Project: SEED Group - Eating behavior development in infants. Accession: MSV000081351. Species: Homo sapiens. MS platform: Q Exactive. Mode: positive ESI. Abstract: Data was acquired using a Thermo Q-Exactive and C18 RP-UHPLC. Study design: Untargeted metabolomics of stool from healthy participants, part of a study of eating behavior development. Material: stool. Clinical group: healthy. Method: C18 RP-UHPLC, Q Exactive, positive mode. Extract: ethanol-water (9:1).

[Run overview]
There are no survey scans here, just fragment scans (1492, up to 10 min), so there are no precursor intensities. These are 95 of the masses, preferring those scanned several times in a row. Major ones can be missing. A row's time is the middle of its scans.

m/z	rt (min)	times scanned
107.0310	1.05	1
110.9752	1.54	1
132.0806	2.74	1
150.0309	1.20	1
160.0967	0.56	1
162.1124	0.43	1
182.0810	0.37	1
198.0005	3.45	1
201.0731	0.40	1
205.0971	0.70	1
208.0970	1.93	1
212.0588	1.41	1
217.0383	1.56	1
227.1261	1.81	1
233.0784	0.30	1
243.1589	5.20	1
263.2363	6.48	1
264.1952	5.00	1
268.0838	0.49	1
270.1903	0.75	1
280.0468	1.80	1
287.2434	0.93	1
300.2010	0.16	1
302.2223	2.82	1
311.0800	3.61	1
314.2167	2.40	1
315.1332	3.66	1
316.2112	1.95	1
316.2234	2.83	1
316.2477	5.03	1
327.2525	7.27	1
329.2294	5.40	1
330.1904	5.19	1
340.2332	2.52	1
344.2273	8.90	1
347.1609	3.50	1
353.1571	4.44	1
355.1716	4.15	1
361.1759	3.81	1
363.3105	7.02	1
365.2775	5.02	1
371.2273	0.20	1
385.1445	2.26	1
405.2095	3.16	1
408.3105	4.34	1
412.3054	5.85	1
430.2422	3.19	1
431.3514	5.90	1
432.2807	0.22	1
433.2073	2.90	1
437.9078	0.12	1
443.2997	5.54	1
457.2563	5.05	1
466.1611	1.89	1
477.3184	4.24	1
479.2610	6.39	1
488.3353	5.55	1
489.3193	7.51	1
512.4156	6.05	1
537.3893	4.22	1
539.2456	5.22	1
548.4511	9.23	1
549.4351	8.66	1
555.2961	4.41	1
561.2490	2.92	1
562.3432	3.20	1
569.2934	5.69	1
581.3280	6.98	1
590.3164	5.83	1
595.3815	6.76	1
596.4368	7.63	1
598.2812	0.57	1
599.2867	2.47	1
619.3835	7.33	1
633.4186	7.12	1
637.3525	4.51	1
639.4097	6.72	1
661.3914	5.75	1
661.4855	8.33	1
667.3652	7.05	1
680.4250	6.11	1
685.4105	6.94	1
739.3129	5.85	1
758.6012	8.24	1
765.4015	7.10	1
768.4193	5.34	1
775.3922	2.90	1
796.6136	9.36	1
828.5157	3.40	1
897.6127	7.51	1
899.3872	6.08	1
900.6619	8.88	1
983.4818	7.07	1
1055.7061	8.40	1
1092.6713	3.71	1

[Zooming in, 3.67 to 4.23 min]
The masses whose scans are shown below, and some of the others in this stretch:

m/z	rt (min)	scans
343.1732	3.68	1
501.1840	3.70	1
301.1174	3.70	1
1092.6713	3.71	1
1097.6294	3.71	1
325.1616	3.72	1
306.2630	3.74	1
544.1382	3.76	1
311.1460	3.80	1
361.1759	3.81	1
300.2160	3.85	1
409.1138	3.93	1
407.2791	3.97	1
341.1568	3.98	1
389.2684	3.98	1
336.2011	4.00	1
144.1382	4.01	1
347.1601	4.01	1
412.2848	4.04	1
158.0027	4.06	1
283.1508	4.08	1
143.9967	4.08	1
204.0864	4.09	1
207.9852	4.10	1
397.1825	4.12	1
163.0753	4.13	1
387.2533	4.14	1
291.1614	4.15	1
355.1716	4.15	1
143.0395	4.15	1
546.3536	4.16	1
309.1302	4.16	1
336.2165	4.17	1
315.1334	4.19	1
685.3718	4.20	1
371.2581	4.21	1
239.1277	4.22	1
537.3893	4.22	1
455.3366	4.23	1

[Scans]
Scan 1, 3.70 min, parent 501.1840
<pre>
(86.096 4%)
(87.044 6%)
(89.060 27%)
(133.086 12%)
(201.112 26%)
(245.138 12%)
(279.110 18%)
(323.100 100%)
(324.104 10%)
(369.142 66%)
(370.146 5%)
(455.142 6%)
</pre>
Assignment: Candidate ion formulas, none certain: C23H30N2NaO9+ 0.20. Mass differences fit C5H8O4 to 369.142. Low-mass fragments fit 89.060 C4H9O2+, 87.044 C4H7O2+. Possible markers: 89.060 (polyethylene glycol unit).

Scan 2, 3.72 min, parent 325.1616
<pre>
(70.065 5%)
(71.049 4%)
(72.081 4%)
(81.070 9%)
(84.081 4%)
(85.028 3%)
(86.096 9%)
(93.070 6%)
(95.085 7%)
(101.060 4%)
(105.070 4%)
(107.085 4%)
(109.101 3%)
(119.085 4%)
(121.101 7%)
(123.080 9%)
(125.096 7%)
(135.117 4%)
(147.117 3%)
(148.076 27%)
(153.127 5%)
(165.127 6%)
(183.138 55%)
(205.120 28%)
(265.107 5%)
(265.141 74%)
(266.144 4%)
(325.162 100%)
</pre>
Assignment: Mass differences fit C2H4O2 to 265.141. Low-mass fragments fit 165.127 C11H17O+, 153.127 C10H17O+, 125.096 C8H13O+, 123.080 C8H11O+, 121.101 C9H13+, 119.085 C9H11+, 107.085 C8H11+, 105.070 C8H9+, 101.060 C5H9O2+, 95.085 C7H11+, 93.070 C7H9+, 86.096 C5H12N+, 81.070 C6H9+, 72.081 C4H10N+, 71.049 C4H7O+, 70.065 C4H8N+.

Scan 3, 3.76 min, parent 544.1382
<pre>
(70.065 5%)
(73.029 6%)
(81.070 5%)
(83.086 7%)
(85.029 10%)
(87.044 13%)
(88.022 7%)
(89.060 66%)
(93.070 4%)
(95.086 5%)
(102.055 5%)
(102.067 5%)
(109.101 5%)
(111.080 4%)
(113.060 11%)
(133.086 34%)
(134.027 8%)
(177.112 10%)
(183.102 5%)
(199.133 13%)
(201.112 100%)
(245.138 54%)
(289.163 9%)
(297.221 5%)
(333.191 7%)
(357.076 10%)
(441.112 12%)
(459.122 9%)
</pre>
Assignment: Low-mass fragments fit 113.060 C6H9O2+, 95.086 C7H11+, 89.060 C4H9O2+, 87.044 C4H7O2+, 85.029 C4H5O2+, 83.086 C6H11+, 81.070 C6H9+, 73.029 C3H5O2+. Possible markers: 89.060 (polyethylene glycol unit).

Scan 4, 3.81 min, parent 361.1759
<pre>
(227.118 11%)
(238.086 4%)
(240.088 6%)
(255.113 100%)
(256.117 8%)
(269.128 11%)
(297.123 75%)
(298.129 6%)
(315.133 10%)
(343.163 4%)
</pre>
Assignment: Tentative composition C19H25N2O5+. This scan alone may not settle the call. (p = 0.75).
Peak assignments:
- 227.118 = C14H15N2O+
- 255.113 = C15H15N2O2+
- 269.128 = C16H17N2O2+ (loss of C3H8O3)
- 297.123 = C17H17N2O3+
- 315.133 = C17H19N2O4+ (loss of C2H6O)

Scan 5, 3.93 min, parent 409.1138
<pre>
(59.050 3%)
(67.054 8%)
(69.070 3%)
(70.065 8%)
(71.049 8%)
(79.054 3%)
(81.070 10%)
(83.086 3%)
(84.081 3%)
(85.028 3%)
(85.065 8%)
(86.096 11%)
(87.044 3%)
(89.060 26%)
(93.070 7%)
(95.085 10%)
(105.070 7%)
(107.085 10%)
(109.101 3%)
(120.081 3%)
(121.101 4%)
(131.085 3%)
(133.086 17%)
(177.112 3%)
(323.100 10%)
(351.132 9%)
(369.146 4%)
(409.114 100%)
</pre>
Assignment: Candidate ion formulas, none certain: C20H17N4O6+ 0.26. Low-mass fragments fit 131.085 C10H11+, 121.101 C9H13+, 120.081 C8H10N+, 109.101 C8H13+, 107.085 C8H11+, 105.070 C8H9+, 95.085 C7H11+, 93.070 C7H9+, 89.060 C4H9O2+, 87.044 C4H7O2+, 86.096 C5H12N+, 85.065 C5H9O+, 85.028 C4H5O2+, 84.081 C5H10N+, 83.086 C6H11+, 81.070 C6H9+, 79.054 C6H7+, 71.049 C4H7O+, 70.065 C4H8N+, 69.070 C5H9+, 67.054 C5H7+, 59.050 C3H7O+. Possible markers: 89.060 (polyethylene glycol unit), 86.096 (leucine or isoleucine immonium), 70.065 (proline immonium).

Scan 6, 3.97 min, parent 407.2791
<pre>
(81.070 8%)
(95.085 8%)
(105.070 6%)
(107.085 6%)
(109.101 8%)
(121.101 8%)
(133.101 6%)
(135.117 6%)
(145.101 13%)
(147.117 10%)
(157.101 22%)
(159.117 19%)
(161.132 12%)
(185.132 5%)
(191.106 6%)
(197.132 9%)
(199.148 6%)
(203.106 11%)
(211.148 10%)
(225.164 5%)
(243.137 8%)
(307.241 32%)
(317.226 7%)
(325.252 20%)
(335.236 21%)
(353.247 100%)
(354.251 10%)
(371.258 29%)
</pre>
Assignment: Neutral formula C24H38O5 ([M+H]+); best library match 3-alpha-7-beta-12-keto, SMILES CC(CCC(=O)O)C1CCC2C3C(O)CC4CC(O)CCC4(C)C3CC(=O)C12C. Belongs to Steroids and steroid derivatives.
Peak assignments:
- 81.070 = C6H9+
- 95.085 = C7H11+
- 105.070 = C8H9+
- 107.085 = C8H11+
- 109.101 = C8H13+
- 121.101 = C9H13+
- 135.117 = C10H15+
- 145.101 = C11H13+
- 147.117 = C11H15+
- 157.101 = C12H13+
- 159.117 = C12H15+
- 161.132 = C12H17+
- 185.132 = C14H17+
- 191.106 = C12H15O2+
- 197.132 = C15H17+
- 199.148 = C15H19+
- 211.148 = C16H19+
- 307.241 = C23H31+
- 317.226 = C24H29+
- 325.252 = C23H33O+
- 335.236 = C24H31O+
- 353.247 = C24H33O2+ (loss of 3 H2O)
- 371.258 = C24H35O3+ (loss of 2 H2O)

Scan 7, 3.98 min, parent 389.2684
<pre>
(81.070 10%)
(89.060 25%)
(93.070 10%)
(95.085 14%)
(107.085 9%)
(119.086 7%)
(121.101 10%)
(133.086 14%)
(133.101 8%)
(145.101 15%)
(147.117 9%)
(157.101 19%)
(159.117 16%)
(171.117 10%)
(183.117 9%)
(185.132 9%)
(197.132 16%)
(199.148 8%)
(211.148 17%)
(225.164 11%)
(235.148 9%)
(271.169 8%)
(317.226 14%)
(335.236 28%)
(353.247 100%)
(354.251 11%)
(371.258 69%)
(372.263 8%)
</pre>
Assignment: Comes out with scan 6, and the two masses fit one molecule, C24H38O5, as [M+H]+ there and [M+H-H2O]+ here. That would make the ion C24H37O4+.
Structure candidates, most likely first:
- 3beta,7alpha,12alpha-Trihydroxychol-5-en-24-oic Acid, CC(CCC(=O)O)C1CCC2C3C(O)C=C4CC(O)CCC4(C)C3CC(O)C12C as [M+H-H2O]+ 11%
- CC(CCC(=O)O)C1CCC2C3C(O)C(O)C4CC(O)CCC4(C)C3CC(O)C12C as [M+H-2H2O]+ 5%
- CC(CCC(=O)O)C1CCC2C3C(=O)C(O)C4CC(O)CCC4(C)C3CCC12C as [M+H-H2O]+ 4%
- not listed 80%
Peak assignments:
- 81.070 = C6H9+
- 93.070 = C7H9+
- 95.085 = C7H11+
- 107.085 = C8H11+
- 119.086 = C9H11+
- 121.101 = C9H13+
- 145.101 = C11H13+
- 147.117 = C11H15+
- 157.101 = C12H13+
- 159.117 = C12H15+
- 171.117 = C13H15+
- 183.117 = C14H15+
- 185.132 = C14H17+
- 197.132 = C15H17+
- 199.148 = C15H19+
- 211.148 = C16H19+
- 225.164 = C17H21+
- 271.169 = C18H23O2+
- 317.226 = C24H29+
- 335.236 = C24H31O+ (loss of 3 H2O)
- 353.247 = C24H33O2+ (loss of 2 H2O)
- 371.258 = C24H35O3+ (loss of H2O)

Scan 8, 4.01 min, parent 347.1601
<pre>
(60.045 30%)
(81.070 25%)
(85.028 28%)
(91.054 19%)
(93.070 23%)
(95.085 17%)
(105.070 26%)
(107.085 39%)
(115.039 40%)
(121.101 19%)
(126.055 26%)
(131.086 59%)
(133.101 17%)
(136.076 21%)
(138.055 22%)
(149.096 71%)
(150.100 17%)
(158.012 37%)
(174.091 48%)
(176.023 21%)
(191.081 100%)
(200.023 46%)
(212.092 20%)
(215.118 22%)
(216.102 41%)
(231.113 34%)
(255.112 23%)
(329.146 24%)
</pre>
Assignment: Tentative composition C18H23N2O5+. (p = 0.71).
Peak assignments:
- 60.045 = C2H6NO+
- 81.070 = C6H9+
- 85.028 = C4H5O2+
- 91.054 = C7H7+
- 93.070 = C7H9+
- 95.085 = C7H11+
- 105.070 = C8H9+
- 107.085 = C8H11+
- 115.039 = C5H7O3+
- 121.101 = C9H13+
- 126.055 = C6H8NO2+
- 131.086 = C10H11+
- 136.076 = C8H10NO+
- 138.055 = C7H8NO2+
- 149.096 = C10H13O+
- 174.091 = C11H12NO+
- 191.081 = C10H11N2O2+
- 212.092 = C10H14NO4+
- 215.118 = C13H15N2O+
- 216.102 = C13H14NO2+
- 231.113 = C13H15N2O2+
- 255.112 = C15H15N2O2+ (loss of C3H8O3)

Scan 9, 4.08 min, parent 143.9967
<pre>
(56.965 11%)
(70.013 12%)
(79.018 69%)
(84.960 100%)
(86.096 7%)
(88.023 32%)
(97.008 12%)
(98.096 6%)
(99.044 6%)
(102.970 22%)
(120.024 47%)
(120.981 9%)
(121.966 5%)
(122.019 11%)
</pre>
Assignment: Reads as inorganic or metal-containing ion. This scan alone may not settle the call. (p = 0.78)

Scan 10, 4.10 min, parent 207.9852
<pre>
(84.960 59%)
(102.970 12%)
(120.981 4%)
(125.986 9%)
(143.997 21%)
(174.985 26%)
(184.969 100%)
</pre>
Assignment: Reads as inorganic or metal-containing ion. (p = 0.80)

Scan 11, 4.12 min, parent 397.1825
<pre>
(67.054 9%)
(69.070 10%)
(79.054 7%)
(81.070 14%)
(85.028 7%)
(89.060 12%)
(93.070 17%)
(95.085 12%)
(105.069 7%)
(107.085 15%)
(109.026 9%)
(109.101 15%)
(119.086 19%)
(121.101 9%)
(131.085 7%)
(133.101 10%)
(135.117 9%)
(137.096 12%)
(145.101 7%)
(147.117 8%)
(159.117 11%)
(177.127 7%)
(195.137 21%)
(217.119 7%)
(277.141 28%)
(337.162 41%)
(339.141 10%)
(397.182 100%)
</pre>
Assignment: Mass differences fit C2H4O2 to 337.162, C6H12O6 to 217.119. Low-mass fragments fit 159.117 C12H15+, 147.117 C11H15+, 145.101 C11H13+, 137.096 C9H13O+, 135.117 C10H15+, 131.085 C10H11+, 121.101 C9H13+, 119.086 C9H11+, 109.101 C8H13+, 107.085 C8H11+, 105.069 C8H9+, 95.085 C7H11+, 93.070 C7H9+, 89.060 C4H9O2+, 85.028 C4H5O2+, 81.070 C6H9+, 79.054 C6H7+, 69.070 C5H9+, 67.054 C5H7+. Possible markers: 89.060 (polyethylene glycol unit).

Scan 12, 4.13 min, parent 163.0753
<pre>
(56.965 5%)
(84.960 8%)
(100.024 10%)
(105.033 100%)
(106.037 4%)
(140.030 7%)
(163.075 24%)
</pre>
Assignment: C10H11O2+; most likely C10H10O2 as [M+H]+. No structure assigned. (p = 0.74).
Structure candidates, most likely first:
- Benzoylacetone, CC(=O)CC(=O)c1ccccc1 as [M+H]+ 17%
- Allyl benzoate, C=CCOC(=O)c1ccccc1 as [M+H]+ 5%
- CC(C)C(=O)c1ccc(O)c(O)c1 as [M+H-H2O]+ 3%
- not listed 75%
Peak assignments:
- 105.033 = C7H5O+ (loss of C3H6O)
- 163.075 = C10H11O2+ (precursor)

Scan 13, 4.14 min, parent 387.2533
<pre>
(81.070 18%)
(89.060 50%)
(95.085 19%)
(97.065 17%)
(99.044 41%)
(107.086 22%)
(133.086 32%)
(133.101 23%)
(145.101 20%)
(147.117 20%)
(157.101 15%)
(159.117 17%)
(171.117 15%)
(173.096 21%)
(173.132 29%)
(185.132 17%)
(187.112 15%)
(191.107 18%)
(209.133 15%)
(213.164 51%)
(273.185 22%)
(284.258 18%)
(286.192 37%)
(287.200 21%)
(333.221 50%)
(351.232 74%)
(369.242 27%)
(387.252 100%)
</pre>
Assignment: The ion is C24H35O4+. (p = 0.98). Likely class: Steroids and steroid derivatives.
Peak assignments:
- 81.070 = C6H9+
- 95.085 = C7H11+
- 97.065 = C6H9O+
- 99.044 = C5H7O2+
- 107.086 = C8H11+
- 145.101 = C11H13+
- 147.117 = C11H15+
- 157.101 = C12H13+
- 159.117 = C12H15+
- 171.117 = C13H15+
- 173.096 = C12H13O+
- 173.132 = C13H17+
- 185.132 = C14H17+
- 187.112 = C13H15O+
- 191.107 = C12H15O2+
- 209.133 = C16H17+
- 213.164 = C16H21+
- 273.185 = C18H25O2+
- 286.192 = C19H26O2+•
- 287.200 = C19H27O2+
- 333.221 = C24H29O+ (loss of 3 H2O)
- 351.232 = C24H31O2+ (loss of 2 H2O)
- 369.242 = C24H33O3+ (loss of H2O)
- 387.252 = C24H35O4+ (precursor)

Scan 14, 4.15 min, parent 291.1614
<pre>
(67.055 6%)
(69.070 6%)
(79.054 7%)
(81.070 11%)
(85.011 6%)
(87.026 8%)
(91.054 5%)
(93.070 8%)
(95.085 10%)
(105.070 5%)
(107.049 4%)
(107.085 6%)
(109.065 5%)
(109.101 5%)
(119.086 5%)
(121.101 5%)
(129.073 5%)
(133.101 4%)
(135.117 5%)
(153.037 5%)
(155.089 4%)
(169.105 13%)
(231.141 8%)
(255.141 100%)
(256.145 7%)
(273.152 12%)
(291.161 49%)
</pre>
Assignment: Candidate ion formulas, none certain: C14H27O4S+ 0.81. Top candidate: [M+H]+ of C14H26O4S. If C14H27O4S+: fragment formulas: 273.152 C14H25O3S+, 255.141 C14H23O2S+, 231.141 C12H23O2S+, 169.105 C10H17S+, 155.089 C9H15S+, 153.037 C8H9OS+, 135.117 C10H15+, 129.073 C7H13S+, 121.101 C9H13+, 119.086 C9H11+, 109.101 C8H13+, 109.065 C7H9O+, 107.085 C8H11+, 107.049 C7H7O+, 105.070 C8H9+, 95.085 C7H11+, 93.070 C7H9+, 91.054 C7H7+, 87.026 C4H7S+, 85.011 C4H5S+, 81.070 C6H9+, 79.054 C6H7+, 69.070 C5H9+, 67.055 C5H7+. Mass differences fit H2O to 273.152, 2 H2O to 255.141.

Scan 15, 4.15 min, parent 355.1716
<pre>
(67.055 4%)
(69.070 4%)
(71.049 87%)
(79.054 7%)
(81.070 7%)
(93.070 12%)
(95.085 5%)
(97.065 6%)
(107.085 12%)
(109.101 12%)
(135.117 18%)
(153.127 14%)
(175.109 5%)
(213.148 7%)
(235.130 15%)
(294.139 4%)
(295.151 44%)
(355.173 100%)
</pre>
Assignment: C16H28NaO7+; most likely C16H28O7 as [M+Na]+. No structure assigned. (p = 0.82).
Peak assignments:
- 67.055 = C5H7+
- 69.070 = C5H9+
- 71.049 = C4H7O+
- 79.054 = C6H7+
- 81.070 = C6H9+
- 93.070 = C7H9+
- 95.085 = C7H11+
- 97.065 = C6H9O+
- 107.085 = C8H11+
- 109.101 = C8H13+
- 135.117 = C10H15+
- 153.127 = C10H17O+
- 175.109 = C10H16NaO+
- 213.148 = C12H21O3+
- 235.130 = C12H20NaO3+
- 295.151 = C14H24NaO5+ (loss of C2H4O2)
- 355.173 = C16H28NaO7+ (precursor)

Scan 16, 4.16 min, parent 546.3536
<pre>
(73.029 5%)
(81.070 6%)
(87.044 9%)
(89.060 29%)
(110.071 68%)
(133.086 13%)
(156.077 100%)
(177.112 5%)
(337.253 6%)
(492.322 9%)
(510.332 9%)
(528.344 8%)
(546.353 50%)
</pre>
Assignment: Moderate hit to His-CA, CC(CCC(=O)NC(Cc1c[nH]cn1)C(=O)O)C1CCC2C3C(O)CC4CC(O)CCC4(C)C3CC(O)C12C; C30H47N3O6 as [M+H]+. The formula is firmer than the structure. Alternative with the same formula: His-bMCA (CC(CCC(=O)NC(Cc1c[nH]cn1)C(=O)O)C1CCC2C3C(O)C(O)C4CC(O)CCC4(C)C3CCC12C).
Peak assignments:
- 110.071 = C5H8N3+
- 156.077 = C6H10N3O2+
- 337.253 = C24H33O+
- 492.322 = C30H42N3O3+ (loss of 3 H2O)
- 510.332 = C30H44N3O4+ (loss of 2 H2O)
- 528.344 = C30H46N3O5+ (loss of H2O)
- 546.353 = C30H48N3O6+ (precursor)

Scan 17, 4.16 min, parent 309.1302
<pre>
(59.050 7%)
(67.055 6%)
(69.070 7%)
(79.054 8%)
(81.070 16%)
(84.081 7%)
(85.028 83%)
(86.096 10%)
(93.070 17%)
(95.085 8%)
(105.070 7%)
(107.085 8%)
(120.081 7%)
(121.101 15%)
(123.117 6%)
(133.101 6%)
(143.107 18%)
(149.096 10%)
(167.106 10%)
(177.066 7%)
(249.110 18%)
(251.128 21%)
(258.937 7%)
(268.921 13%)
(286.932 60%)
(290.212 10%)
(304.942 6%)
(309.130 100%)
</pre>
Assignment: Mass differences fit C2H4O2 to 249.110. Low-mass fragments fit 149.096 C10H13O+, 143.107 C8H15O2+, 123.117 C9H15+, 121.101 C9H13+, 120.081 C8H10N+, 107.085 C8H11+, 105.070 C8H9+, 95.085 C7H11+, 93.070 C7H9+, 86.096 C5H12N+, 85.028 C4H5O2+, 84.081 C5H10N+, 81.070 C6H9+, 79.054 C6H7+, 69.070 C5H9+, 67.055 C5H7+, 59.050 C3H7O+.

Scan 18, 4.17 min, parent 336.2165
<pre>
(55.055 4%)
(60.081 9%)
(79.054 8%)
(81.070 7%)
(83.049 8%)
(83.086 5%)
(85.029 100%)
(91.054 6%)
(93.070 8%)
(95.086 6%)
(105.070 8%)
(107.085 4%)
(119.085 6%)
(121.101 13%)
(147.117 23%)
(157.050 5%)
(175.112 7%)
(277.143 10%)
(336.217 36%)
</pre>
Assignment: The ion is C19H30NO4+. (p = 1.00). Likely class: Fatty Acyls.
Peak assignments:
- 55.055 = C4H7+
- 60.081 = C3H10N+
- 79.054 = C6H7+
- 81.070 = C6H9+
- 83.049 = C5H7O+
- 83.086 = C6H11+
- 85.029 = C4H5O2+
- 91.054 = C7H7+
- 93.070 = C7H9+
- 95.086 = C7H11+
- 105.070 = C8H9+
- 107.085 = C8H11+
- 119.085 = C9H11+
- 121.101 = C9H13+
- 147.117 = C11H15+
- 157.050 = C7H9O4+
- 175.112 = C12H15O+
- 277.143 = C16H21O4+ (loss of C3H9N)
- 336.217 = C19H30NO4+ (precursor)

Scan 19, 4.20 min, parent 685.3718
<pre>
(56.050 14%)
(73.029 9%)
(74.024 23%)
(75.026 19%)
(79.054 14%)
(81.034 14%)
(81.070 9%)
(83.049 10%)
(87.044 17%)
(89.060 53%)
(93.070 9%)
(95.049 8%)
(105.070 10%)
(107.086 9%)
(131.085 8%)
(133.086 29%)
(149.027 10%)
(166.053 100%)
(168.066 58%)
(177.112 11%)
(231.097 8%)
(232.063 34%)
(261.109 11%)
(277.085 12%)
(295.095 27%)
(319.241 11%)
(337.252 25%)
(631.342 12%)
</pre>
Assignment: Candidate ion formulas, none certain: C34H57N2O10S+ 0.26. Mass differences fit 3 H2O to 631.342. Low-mass fragments fit 168.066 C8H10NO3+, 131.085 C10H11+, 107.086 C8H11+, 105.070 C8H9+, 95.049 C6H7O+, 93.070 C7H9+, 89.060 C4H9O2+, 87.044 C4H7O2+, 83.049 C5H7O+, 81.070 C6H9+, 81.034 C5H5O+, 79.054 C6H7+, 74.024 C2H4NO2+, 73.029 C3H5O2+, 56.050 C3H6N+. Possible markers: 89.060 (polyethylene glycol unit).

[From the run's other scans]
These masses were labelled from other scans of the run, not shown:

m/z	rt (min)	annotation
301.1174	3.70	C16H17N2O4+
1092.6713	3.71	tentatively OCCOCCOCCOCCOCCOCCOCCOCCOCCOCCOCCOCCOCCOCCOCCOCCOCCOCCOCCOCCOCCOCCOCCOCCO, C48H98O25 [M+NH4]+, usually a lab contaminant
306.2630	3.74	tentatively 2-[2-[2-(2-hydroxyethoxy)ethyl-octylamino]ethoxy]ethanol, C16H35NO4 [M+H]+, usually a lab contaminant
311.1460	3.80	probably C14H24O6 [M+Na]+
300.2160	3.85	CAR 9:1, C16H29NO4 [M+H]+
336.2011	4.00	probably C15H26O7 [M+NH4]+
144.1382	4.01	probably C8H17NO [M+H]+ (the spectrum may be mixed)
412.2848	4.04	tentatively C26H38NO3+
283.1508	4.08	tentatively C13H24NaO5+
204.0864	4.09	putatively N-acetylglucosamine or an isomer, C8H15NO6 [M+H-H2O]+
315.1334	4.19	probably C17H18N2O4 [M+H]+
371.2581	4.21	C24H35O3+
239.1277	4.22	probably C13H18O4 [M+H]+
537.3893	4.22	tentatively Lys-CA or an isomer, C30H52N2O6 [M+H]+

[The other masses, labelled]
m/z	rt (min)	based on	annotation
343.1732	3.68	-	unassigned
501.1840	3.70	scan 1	unassigned
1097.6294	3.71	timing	probably [M+Na]+ of the molecule that gives 1092.6713 (C48H98O25), usually a lab contaminant
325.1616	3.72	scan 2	unassigned
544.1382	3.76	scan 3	unassigned
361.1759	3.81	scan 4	tentatively C19H25N2O5+
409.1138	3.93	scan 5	unassigned
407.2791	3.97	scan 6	putatively 3-alpha-7-beta-12-keto, C24H38O5 [M+H]+
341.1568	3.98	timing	probably [M+Na]+ of the molecule that gives 336.2011 (C15H26O7)
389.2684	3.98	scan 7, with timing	probably [M+H-H2O]+ of the molecule that gives 407.2791 (putatively 3-alpha-7-beta-12-keto)
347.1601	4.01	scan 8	tentatively C18H23N2O5+
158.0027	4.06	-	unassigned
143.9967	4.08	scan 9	probably an inorganic or metal-containing ion
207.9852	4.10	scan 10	probably an inorganic or metal-containing ion
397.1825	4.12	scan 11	unassigned
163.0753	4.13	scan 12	probably C10H10O2 [M+H]+
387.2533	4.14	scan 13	C24H35O4+
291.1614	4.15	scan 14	unassigned
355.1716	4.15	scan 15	probably C16H28O7 [M+Na]+
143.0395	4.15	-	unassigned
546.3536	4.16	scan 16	tentatively His-CA or an isomer, C30H47N3O6 [M+H]+
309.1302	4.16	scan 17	unassigned
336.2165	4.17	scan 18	C19H30NO4+
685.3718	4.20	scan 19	unassigned
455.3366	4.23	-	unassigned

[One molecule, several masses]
- At 3.71 min, 2 masses probably come from one molecule, tentatively OCCOCCOCCOCCOCCOCCOCCOCCOCCOCCOCCOCCOCCOCCOCCOCCOCCOCCOCCOCCOCCOCCOCCOCCO (C48H98O25), usually a lab contaminant: 1092.6713 [M+NH4]+ and 1097.6294 [M+Na]+.
- At 3.97 min, 2 masses probably come from one molecule, putatively 3-alpha-7-beta-12-keto (C24H38O5): 407.2791 [M+H]+ and 389.2684 [M+H-H2O]+.
- At 4.00 min, 2 masses probably come from one molecule, C15H26O7: 336.2011 [M+NH4]+ and 341.1568 [M+Na]+.